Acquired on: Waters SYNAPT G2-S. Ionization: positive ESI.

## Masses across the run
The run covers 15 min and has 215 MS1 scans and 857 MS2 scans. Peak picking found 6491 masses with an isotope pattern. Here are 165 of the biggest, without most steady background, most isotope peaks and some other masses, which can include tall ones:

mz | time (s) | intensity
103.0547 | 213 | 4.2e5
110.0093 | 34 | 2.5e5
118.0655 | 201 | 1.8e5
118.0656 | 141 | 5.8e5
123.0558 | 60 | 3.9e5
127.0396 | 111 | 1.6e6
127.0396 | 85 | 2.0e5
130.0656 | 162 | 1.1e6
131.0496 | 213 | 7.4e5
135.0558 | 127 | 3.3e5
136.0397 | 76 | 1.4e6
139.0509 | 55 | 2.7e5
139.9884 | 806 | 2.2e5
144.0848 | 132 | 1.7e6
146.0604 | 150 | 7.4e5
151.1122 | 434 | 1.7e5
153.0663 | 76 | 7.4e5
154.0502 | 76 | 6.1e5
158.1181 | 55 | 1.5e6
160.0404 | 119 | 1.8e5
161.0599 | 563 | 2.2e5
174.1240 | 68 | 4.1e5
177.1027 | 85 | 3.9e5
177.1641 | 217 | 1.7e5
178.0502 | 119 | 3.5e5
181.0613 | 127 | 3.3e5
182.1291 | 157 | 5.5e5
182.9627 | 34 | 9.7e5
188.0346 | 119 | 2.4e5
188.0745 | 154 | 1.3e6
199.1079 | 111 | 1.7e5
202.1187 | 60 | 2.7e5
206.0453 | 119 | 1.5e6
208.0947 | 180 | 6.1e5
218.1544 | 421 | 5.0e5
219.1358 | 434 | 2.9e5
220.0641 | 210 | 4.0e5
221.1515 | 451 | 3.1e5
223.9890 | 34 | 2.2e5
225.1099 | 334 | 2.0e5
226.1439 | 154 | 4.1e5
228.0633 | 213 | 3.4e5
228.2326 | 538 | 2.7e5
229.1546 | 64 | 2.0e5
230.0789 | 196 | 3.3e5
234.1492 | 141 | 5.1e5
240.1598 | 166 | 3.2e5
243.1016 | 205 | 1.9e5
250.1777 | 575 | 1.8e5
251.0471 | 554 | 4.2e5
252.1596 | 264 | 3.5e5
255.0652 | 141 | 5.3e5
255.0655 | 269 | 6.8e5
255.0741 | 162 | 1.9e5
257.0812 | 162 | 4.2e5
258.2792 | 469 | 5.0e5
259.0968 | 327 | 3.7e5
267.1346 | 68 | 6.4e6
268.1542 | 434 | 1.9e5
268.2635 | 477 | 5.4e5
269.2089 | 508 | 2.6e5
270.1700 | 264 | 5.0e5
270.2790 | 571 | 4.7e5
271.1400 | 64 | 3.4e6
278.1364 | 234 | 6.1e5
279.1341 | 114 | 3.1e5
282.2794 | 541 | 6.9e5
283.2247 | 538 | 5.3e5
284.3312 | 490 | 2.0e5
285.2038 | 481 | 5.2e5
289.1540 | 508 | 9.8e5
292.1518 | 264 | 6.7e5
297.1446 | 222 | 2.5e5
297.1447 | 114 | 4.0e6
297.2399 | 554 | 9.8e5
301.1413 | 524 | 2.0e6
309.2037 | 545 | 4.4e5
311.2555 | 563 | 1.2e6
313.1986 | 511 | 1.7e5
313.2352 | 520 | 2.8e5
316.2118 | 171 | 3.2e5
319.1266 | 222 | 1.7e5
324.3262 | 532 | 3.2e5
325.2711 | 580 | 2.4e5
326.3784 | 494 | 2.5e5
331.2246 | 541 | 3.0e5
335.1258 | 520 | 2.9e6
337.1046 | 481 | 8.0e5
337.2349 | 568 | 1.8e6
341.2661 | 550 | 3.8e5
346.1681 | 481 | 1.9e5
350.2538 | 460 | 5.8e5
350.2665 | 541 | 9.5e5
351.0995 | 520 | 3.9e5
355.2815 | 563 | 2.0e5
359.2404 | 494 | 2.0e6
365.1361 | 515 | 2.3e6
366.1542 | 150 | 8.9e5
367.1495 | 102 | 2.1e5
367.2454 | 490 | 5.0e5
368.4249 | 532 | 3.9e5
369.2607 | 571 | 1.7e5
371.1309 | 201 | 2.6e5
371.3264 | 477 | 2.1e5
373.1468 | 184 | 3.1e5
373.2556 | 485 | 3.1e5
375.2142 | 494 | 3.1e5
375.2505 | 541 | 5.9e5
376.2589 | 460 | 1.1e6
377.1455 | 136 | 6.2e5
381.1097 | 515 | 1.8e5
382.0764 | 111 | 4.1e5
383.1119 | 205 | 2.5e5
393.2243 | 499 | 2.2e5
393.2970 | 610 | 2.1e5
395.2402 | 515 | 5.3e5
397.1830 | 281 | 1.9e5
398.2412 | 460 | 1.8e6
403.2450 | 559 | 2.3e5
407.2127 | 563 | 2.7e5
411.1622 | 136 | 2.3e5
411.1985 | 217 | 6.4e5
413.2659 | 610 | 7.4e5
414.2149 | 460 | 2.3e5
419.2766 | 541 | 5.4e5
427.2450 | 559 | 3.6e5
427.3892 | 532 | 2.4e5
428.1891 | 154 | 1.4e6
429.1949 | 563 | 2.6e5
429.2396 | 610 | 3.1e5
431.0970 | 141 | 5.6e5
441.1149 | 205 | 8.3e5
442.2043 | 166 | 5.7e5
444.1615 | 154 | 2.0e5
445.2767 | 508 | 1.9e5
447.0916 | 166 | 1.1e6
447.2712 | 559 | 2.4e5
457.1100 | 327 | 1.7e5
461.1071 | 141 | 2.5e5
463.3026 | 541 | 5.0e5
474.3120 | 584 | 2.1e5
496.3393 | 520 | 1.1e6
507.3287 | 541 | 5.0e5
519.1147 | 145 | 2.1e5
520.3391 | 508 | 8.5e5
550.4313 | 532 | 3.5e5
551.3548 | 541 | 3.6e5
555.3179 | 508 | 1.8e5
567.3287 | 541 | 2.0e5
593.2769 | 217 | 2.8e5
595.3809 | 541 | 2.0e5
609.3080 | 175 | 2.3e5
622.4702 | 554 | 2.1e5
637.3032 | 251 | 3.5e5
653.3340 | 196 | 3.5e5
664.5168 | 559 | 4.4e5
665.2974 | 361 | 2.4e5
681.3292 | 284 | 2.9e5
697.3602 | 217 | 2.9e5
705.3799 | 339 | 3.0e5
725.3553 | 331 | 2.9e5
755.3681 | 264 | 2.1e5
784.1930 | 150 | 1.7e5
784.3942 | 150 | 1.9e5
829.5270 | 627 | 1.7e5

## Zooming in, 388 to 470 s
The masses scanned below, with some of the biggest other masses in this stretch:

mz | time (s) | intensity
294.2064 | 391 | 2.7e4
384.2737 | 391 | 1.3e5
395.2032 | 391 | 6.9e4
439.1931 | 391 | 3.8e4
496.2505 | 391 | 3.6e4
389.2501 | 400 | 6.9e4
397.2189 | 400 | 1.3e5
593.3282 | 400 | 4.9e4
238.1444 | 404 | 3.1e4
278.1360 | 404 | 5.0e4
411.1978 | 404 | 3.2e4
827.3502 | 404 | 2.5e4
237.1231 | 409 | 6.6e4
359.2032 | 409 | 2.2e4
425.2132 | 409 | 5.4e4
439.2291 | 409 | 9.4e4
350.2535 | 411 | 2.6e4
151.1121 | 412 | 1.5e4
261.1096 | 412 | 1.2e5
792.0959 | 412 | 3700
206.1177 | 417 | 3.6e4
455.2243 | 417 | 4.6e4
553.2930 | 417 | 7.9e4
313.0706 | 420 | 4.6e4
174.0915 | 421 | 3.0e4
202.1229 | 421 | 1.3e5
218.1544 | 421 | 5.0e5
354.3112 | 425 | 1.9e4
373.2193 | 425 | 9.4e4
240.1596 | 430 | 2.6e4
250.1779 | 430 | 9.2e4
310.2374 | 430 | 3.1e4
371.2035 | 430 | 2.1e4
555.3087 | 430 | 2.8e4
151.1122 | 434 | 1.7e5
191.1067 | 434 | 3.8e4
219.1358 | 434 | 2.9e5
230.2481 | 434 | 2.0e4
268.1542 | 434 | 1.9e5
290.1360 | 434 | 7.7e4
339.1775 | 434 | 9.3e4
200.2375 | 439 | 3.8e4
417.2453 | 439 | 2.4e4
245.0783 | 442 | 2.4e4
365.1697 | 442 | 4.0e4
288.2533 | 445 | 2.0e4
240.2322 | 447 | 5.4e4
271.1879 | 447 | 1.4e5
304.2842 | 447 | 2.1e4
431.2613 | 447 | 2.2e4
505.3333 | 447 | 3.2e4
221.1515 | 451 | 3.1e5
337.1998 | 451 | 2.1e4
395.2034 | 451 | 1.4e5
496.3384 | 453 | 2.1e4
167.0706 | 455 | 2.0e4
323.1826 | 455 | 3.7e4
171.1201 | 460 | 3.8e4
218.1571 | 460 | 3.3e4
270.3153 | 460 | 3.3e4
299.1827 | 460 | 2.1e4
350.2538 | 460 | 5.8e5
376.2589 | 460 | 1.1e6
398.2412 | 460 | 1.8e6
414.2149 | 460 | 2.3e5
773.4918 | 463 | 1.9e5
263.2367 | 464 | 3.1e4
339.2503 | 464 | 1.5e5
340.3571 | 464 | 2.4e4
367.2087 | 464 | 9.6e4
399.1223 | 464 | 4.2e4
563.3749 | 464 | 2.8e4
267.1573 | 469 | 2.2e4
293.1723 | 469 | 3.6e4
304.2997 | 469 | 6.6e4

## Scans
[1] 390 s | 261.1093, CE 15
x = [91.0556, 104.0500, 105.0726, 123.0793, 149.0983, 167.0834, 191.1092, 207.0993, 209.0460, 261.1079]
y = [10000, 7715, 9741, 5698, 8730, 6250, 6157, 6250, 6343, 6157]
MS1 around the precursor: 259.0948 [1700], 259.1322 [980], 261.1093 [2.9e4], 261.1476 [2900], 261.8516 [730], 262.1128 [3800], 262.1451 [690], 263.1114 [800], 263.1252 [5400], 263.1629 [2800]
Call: Low-mass fragments fit 104.0500 C7H6N+, 91.0556 C7H7+. Commonly read as 91.0556 (benzyl or tropylium), though other structures fit.

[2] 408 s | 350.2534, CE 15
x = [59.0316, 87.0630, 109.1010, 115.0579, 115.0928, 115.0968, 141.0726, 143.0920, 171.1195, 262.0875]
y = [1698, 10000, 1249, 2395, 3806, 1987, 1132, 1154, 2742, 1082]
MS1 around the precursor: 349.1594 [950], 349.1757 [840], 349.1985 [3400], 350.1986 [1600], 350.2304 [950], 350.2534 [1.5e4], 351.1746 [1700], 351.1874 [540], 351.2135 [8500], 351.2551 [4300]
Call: Low-mass fragments fit 143.0920 C5H11N4O+, 115.0968 C4H11N4+.

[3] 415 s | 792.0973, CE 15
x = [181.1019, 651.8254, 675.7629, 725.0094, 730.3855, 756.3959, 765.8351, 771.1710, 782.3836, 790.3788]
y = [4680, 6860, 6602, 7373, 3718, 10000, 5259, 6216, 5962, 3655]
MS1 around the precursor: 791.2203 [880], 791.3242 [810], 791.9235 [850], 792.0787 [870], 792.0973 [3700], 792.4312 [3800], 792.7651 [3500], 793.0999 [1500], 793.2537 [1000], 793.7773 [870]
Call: No annotation. The spectrum may be mixed.

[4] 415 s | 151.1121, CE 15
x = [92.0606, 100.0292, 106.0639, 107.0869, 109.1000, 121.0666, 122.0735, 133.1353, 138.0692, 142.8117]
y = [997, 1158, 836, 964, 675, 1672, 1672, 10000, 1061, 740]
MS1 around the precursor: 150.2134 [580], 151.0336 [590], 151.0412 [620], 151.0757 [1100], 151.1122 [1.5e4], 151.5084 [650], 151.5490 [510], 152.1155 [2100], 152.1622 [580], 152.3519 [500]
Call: Fragments: 121.0666 C8H9O+, 107.0869 C8H11+. Tentative composition C10H15O+. Much of the strong signal is not assigned to this ion. The spectrum may be mixed.

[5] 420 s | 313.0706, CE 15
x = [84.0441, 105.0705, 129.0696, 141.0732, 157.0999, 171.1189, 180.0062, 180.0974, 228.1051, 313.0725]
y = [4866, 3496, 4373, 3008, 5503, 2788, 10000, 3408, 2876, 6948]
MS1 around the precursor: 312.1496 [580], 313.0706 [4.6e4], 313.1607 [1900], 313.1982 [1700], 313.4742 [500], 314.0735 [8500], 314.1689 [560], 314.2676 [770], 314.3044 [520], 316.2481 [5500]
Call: Ion formula C17H13O6+; adduct and structure open. A better scan would help confirm this. Much of the strong signal is not assigned to this ion.

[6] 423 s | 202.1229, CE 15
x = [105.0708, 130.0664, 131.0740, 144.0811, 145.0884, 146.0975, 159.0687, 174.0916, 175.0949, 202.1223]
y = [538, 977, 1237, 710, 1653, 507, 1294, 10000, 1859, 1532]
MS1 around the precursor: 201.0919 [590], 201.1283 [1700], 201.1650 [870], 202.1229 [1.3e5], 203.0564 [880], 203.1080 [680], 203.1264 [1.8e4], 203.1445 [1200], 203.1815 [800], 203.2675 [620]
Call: Ion C13H16NO+, likely [M+H]+ of C13H15NO; structure open. Estimated probability 0.88.
Candidates for C13H15NO [M+H]+, with the chance of each: 6-ethoxy-2,4-dimethylquinoline, CCOc1ccc2nc(C)cc(C)c2c1: 0.51 | other: 0.49

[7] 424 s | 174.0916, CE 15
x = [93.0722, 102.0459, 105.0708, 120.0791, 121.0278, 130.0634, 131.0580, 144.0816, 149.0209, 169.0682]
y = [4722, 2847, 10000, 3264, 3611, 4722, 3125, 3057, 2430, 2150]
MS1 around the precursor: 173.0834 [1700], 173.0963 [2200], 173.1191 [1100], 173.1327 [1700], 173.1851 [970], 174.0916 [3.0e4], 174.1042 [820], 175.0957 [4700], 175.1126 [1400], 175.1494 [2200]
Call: Elutes with scan 6, whose fragments include this mass, so it may be a piece formed before the scan. From this scan alone: Precursor loses CH2O to 144.0816. Assigned product ions: 144.0816 C10H10N+, 105.0708 C8H9+. Tentative composition C11H12NO+. May be an in-source fragment. Much of the strong signal is not assigned to this ion.

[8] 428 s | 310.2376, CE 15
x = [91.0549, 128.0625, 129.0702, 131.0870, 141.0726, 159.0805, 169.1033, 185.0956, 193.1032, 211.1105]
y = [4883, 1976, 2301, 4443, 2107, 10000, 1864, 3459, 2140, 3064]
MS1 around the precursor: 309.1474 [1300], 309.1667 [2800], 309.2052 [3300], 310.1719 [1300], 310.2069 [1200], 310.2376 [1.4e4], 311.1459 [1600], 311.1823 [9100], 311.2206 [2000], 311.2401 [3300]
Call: Low-mass fragments fit 91.0549 C7H7+. Commonly read as 91.0549 (benzyl or tropylium), though other structures fit. Candidate ion formulas, none certain: C18H32NO3+ 0.58. Top candidate: [M+H]+ of C18H31NO3.

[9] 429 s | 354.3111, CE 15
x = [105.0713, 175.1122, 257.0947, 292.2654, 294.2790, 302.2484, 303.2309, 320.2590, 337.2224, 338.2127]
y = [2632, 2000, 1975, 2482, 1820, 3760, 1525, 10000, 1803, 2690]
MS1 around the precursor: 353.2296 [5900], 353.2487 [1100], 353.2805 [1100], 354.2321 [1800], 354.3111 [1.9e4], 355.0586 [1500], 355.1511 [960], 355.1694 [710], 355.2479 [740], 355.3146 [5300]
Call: Low-mass fragments fit 105.0713 C8H9+. Candidate ion formulas, none certain: C20H40N3O2+ 0.08.

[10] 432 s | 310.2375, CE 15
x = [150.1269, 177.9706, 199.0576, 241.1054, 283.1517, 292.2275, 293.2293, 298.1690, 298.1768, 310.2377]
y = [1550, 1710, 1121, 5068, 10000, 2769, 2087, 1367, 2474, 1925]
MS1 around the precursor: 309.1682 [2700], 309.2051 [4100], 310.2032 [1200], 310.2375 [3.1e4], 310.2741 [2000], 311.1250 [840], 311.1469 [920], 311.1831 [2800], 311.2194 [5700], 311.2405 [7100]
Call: Precursor loses H2O to 292.2275.

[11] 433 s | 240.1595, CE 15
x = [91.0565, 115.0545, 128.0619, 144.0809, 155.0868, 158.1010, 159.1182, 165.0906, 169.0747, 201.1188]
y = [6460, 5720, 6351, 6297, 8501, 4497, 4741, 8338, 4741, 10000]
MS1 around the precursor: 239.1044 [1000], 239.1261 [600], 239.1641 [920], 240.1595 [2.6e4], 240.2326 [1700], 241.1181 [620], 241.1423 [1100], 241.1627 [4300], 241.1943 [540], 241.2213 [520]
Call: Fragment formulas: 165.0906 C10H13O2+, 155.0868 C12H11+, 144.0809 C10H10N+. Tentative composition C13H22NO3+.

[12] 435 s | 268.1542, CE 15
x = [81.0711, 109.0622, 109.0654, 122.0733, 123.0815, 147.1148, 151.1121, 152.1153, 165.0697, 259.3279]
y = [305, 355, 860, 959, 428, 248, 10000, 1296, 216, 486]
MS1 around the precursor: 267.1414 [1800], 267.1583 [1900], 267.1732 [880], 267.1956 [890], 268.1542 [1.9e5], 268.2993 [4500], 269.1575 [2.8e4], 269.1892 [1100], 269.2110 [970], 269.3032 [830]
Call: Tentative composition C14H22NO4+. A better scan would help confirm this. Estimated probability 0.88.

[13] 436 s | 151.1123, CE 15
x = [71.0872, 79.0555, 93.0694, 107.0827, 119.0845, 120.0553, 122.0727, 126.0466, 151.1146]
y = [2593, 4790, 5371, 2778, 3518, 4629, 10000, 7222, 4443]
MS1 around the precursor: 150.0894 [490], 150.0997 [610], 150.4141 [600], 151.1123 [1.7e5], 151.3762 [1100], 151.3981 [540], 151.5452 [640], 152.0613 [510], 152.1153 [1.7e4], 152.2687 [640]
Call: Appears at about the same time as scan 12, whose fragments include this mass, so it may be a piece broken off in the ion source. From this scan alone: Fragments: 93.0694 C7H9+, 79.0555 C6H7+, 71.0872 C5H11+. Ion C10H15O+, likely [M+H]+ of C10H14O; structure open. Estimated probability 0.74.
Candidates for C10H14O [M+H]+, with the chance of each: Safranal, CC1=C(C=O)C(C)(C)CC=C1: 0.35 | 4-ethyl-2-methoxycyclohepta-1,3,5-triene, CCC1=CC(OC)=CCC=C1: 0.06 | 4-ethyl-1-methoxycyclohepta-1,3,5-triene, CCC1=CC=C(OC)CC=C1: 0.05 | other: 0.54

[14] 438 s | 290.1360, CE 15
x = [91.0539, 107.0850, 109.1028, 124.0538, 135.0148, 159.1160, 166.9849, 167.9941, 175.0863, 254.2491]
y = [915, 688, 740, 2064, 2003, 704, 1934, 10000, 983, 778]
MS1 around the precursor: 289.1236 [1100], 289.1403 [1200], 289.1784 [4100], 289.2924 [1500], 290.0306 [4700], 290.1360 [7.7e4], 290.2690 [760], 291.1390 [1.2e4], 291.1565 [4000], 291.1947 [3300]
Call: Tentative composition C14H21NNaO4+. Another ion of the same compound would help confirm this. Much of the strong signal is not assigned to this ion.

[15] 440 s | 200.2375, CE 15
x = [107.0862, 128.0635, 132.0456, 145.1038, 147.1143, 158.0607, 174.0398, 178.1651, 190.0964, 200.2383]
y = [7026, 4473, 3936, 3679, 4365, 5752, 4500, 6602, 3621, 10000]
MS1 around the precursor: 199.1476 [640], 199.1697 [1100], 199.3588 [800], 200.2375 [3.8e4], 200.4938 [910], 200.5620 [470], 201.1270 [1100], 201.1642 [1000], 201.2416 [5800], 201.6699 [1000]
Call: Tentative composition C13H30N+. Much of the strong signal is not assigned to this ion.

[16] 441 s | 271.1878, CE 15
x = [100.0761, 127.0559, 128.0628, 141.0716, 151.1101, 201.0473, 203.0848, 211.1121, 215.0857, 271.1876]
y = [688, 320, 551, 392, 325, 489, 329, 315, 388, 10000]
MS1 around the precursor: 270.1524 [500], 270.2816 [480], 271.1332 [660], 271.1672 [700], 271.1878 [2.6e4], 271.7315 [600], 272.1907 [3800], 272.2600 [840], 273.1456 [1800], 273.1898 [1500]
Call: Unknown.

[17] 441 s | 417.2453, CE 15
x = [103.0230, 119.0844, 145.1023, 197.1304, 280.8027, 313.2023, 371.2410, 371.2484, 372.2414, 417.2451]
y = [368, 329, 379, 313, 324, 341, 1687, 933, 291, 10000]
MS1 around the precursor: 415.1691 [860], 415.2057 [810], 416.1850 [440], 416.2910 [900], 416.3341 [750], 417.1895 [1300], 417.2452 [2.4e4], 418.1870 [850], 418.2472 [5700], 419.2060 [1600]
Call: Precursor loses CH2O2 to 371.2410. Low-mass fragments fit 145.1023 C11H13+.

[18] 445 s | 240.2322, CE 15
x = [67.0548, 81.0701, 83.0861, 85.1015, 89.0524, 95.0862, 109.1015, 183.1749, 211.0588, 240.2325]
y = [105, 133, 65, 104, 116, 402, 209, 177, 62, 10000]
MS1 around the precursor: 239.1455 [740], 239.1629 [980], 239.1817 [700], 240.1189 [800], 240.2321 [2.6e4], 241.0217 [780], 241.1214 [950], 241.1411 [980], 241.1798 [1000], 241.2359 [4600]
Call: Tentative composition C15H30NO+. Estimated probability 0.60.

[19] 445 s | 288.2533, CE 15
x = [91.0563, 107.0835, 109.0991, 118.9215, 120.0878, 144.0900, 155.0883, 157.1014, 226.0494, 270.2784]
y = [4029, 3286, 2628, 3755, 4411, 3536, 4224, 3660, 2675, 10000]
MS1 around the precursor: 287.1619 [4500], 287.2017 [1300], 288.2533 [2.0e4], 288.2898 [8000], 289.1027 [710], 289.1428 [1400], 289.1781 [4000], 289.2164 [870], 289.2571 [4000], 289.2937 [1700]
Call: No confident match or formula.

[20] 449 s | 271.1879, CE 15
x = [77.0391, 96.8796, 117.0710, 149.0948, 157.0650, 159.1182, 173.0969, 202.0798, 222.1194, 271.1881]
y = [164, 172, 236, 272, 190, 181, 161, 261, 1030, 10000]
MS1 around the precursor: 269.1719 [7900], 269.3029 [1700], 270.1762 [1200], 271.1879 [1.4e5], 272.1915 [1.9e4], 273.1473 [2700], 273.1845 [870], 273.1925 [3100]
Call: Unknown.

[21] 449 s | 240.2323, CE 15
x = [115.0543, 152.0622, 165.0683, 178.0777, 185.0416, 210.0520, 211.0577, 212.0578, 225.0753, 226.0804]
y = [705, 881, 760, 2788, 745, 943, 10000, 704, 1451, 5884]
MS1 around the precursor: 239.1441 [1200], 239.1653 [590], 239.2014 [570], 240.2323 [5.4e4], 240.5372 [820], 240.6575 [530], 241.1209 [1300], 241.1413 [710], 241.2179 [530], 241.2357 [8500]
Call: Tentative composition C15H30NO+. May be an in-source fragment. Much of the strong signal is not assigned to this ion.

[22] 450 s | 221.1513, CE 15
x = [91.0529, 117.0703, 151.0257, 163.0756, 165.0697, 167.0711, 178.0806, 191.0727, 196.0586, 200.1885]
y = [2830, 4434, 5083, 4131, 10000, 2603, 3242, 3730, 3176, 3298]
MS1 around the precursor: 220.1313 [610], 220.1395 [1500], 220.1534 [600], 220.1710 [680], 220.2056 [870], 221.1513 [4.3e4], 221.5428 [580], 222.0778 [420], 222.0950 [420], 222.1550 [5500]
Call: No confident match or formula.

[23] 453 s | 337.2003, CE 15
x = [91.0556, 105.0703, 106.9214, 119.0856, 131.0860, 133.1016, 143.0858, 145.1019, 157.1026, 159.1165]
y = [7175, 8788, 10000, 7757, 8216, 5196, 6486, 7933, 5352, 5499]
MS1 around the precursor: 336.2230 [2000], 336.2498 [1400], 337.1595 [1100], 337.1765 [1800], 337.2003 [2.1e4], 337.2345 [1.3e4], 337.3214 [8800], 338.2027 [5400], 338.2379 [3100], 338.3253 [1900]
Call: Tentative composition C19H29O5+. May be an in-source fragment. Estimated probability 0.74. The spectrum may be mixed.

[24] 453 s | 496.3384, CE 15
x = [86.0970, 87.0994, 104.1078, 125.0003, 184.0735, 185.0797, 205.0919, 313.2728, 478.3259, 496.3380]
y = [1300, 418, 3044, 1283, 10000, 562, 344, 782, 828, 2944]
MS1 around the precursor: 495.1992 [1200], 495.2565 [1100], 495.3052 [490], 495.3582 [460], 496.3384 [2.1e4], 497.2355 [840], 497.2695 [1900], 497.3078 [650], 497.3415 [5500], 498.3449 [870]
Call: Peaks explained: 313.2728 C19H37O3+, 184.0735 C5H15NO4P+, 125.0003 C2H6O4P+, 104.1078 C5H14NO+, 86.0970 C5H12N+. [M+H]+ of LPC 16:0, C24H50NO7P (rule-based lipid annotation).

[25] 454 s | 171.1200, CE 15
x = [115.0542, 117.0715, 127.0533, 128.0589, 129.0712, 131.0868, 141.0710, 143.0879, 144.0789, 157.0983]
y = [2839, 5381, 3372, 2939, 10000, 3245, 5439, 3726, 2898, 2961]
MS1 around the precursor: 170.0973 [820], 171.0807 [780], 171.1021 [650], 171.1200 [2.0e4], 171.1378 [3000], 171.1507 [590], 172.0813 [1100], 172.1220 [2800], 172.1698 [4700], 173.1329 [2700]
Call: Low-mass fragments fit 131.0868 C10H11+, 129.0712 C10H9+, 117.0715 C9H9+.

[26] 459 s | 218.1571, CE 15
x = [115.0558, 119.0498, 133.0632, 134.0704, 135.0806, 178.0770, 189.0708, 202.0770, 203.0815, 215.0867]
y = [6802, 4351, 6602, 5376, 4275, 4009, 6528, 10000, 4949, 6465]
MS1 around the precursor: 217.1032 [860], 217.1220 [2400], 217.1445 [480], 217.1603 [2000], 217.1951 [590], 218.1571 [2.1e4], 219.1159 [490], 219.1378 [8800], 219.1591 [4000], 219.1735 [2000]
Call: Low-mass fragments fit 115.0558 C9H7+.

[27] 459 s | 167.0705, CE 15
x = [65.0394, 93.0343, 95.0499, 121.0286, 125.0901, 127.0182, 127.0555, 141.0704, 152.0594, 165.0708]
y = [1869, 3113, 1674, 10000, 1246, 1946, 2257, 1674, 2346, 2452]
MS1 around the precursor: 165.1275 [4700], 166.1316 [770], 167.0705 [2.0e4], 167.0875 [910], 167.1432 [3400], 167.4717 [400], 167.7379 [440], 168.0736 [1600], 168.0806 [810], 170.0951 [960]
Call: Precursor loses C2H6O to 121.0286. Tentative composition C9H11O3+. Estimated probability 0.85.
Candidates for C9H10O3 [M+H]+, with the chance of each: 8-hydroxy-3,4,4a,5-tetrahydroisochromen-1-one, O=C1OCCC2CC=CC(O)=C12: 0.19 | Ethyl salicylate, CCOC(=O)c1ccccc1O: 0.14 | ethyl 3-(2-furyl)acrylate, CCOC(=O)C=Cc1ccco1: 0.06 | other: 0.61

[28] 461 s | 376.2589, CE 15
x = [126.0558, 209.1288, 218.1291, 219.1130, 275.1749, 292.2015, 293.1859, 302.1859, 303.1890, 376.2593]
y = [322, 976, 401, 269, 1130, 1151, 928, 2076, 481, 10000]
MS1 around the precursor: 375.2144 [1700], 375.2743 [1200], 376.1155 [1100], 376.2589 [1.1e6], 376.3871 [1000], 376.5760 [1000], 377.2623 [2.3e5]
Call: Fragment formulas: 302.1859 C17H24N3O2+, 292.2015 C16H26N3O2+. [M+H]+ of C21H33N3O3, probably CC(C)(C)C(=O)Nc1cc(NC(=O)C(C)(C)C)cc(NC(=O)C(C)(C)C)c1. Estimated probability 0.70.
Candidates for C21H33N3O3 [M+H]+, with the chance of each: CC(C)(C)C(=O)Nc1cc(NC(=O)C(C)(C)C)cc(NC(=O)C(C)(C)C)c1: 0.70 | other: 0.30

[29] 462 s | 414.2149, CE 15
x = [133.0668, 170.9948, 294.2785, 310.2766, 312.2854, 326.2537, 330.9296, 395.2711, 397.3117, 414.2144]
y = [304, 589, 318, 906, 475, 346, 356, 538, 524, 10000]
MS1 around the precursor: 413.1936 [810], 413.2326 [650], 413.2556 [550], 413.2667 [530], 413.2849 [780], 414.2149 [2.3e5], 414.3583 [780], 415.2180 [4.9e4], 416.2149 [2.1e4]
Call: Comes out with scan 28, and together they fit one molecule, C21H33N3O3, as [M+H]+ there and [M+K]+ here. So this ion is probably C21H33KN3O3+.

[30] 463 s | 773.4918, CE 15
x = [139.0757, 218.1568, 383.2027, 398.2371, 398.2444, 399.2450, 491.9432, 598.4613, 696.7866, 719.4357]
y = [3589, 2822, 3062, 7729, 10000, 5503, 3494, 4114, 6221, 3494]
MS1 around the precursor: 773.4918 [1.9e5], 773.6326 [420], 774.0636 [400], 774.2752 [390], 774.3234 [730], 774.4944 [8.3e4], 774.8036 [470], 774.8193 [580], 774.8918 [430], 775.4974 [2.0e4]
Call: [2M+Na]+ of C21H33N3O3; best candidate, uncertain: CC(C)(C)C(=O)Nc1cc(NC(=O)C(C)(C)C)cc(NC(=O)C(C)(C)C)c1. Another ion of the same compound would help confirm this. Estimated probability 0.54.

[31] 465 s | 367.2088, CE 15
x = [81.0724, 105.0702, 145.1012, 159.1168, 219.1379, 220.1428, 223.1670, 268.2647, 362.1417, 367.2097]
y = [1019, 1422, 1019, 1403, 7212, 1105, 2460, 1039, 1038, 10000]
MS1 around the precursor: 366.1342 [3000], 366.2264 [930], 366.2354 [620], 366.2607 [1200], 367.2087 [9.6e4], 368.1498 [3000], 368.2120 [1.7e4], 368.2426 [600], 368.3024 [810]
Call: Not annotated.

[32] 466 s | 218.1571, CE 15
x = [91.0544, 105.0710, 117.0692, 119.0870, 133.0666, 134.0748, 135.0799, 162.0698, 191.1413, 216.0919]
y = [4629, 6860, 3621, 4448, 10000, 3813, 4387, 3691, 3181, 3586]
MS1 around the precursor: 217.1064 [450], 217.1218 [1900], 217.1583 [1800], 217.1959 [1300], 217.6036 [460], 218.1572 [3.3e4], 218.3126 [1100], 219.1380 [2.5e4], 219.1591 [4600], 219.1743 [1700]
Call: Low-mass fragments fit 119.0870 C9H11+, 105.0710 C8H9+.

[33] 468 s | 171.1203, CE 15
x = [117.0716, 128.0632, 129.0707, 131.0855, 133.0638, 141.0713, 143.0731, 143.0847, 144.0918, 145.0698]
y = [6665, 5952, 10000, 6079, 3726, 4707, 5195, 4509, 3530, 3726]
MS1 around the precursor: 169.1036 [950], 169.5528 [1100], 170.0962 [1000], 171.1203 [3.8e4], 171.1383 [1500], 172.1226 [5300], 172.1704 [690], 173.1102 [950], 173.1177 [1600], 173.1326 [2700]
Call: No annotation.

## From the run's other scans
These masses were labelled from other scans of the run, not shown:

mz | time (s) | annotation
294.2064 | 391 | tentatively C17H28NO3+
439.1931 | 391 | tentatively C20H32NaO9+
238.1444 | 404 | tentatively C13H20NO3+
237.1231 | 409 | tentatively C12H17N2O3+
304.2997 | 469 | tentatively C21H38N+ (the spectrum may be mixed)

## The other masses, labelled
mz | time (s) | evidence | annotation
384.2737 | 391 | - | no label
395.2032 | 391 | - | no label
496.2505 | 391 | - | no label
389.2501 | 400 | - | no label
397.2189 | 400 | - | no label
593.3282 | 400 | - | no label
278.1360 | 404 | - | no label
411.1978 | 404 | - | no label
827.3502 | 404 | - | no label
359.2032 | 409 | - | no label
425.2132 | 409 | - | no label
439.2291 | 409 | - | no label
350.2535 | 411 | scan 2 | no label
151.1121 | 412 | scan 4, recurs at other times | tentatively C10H15O+ (the spectrum may be mixed) (perhaps background, or a peak's tail)
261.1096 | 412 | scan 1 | no label
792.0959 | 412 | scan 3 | no label
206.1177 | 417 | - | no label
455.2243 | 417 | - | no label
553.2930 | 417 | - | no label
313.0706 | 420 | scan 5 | probably C17H13O6+ (the spectrum may be mixed)
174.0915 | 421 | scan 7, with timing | C11H12NO+, probably an in-source fragment of the molecule that gives 202.1229 (C13H15NO)
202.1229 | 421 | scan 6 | probably C13H15NO [M+H]+
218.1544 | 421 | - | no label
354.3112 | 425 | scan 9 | no label
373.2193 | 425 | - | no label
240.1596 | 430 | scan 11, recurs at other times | tentatively C13H22NO3+ (perhaps background, or a peak's tail)
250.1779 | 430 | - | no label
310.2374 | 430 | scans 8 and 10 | no label
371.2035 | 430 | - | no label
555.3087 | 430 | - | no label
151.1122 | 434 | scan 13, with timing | C10H15O+, probably an in-source fragment of the molecule that gives 268.1542 (tentatively C14H22NO4+)
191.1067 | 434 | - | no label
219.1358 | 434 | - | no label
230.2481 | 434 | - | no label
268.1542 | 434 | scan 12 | tentatively C14H22NO4+
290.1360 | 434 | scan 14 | tentatively C14H21NNaO4+ (the spectrum may be mixed)
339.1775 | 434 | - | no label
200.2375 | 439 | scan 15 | tentatively C13H30N+ (the spectrum may be mixed)
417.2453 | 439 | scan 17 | no label
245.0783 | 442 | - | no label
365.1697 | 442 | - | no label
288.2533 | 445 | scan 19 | no label
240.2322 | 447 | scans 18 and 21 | tentatively C15H30NO+
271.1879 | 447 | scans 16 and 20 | no label
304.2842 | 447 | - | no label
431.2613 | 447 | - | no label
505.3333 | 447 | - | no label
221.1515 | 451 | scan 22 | no label
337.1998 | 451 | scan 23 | tentatively C19H29O5+ (the spectrum may be mixed)
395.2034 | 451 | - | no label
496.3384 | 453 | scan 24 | LPC 16:0, C24H50NO7P [M+H]+
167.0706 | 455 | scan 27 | tentatively C9H11O3+
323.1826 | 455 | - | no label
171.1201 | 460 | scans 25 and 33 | no label
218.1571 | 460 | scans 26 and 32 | no label
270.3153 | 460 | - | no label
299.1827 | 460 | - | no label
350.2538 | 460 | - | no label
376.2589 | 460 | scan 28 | likely CC(C)(C)C(=O)Nc1cc(NC(=O)C(C)(C)C)cc(NC(=O)C(C)(C)C)c1, C21H33N3O3 [M+H]+, usually a lab contaminant
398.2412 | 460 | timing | probably [M+Na]+ of the molecule that gives 376.2589 (C21H33N3O3), usually a lab contaminant
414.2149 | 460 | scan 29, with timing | probably [M+K]+ of the molecule that gives 376.2589 (C21H33N3O3), usually a lab contaminant
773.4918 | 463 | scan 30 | tentatively CC(C)(C)C(=O)Nc1cc(NC(=O)C(C)(C)C)cc(NC(=O)C(C)(C)C)c1, C21H33N3O3 [2M+Na]+, usually a lab contaminant
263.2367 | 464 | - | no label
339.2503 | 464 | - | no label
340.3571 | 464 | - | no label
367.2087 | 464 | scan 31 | no label
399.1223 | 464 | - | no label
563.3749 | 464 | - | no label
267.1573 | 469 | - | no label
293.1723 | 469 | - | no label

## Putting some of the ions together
- At 421 s, 2 masses probably come from one molecule, C13H15NO: 202.1229 [M+H]+ and 174.0915 fragment.
- At 460 s, 3 masses probably come from one molecule, likely CC(C)(C)C(=O)Nc1cc(NC(=O)C(C)(C)C)cc(NC(=O)C(C)(C)C)c1 (C21H33N3O3), usually a lab contaminant: 376.2589 [M+H]+, 398.2412 [M+Na]+ and 414.2149 [M+K]+.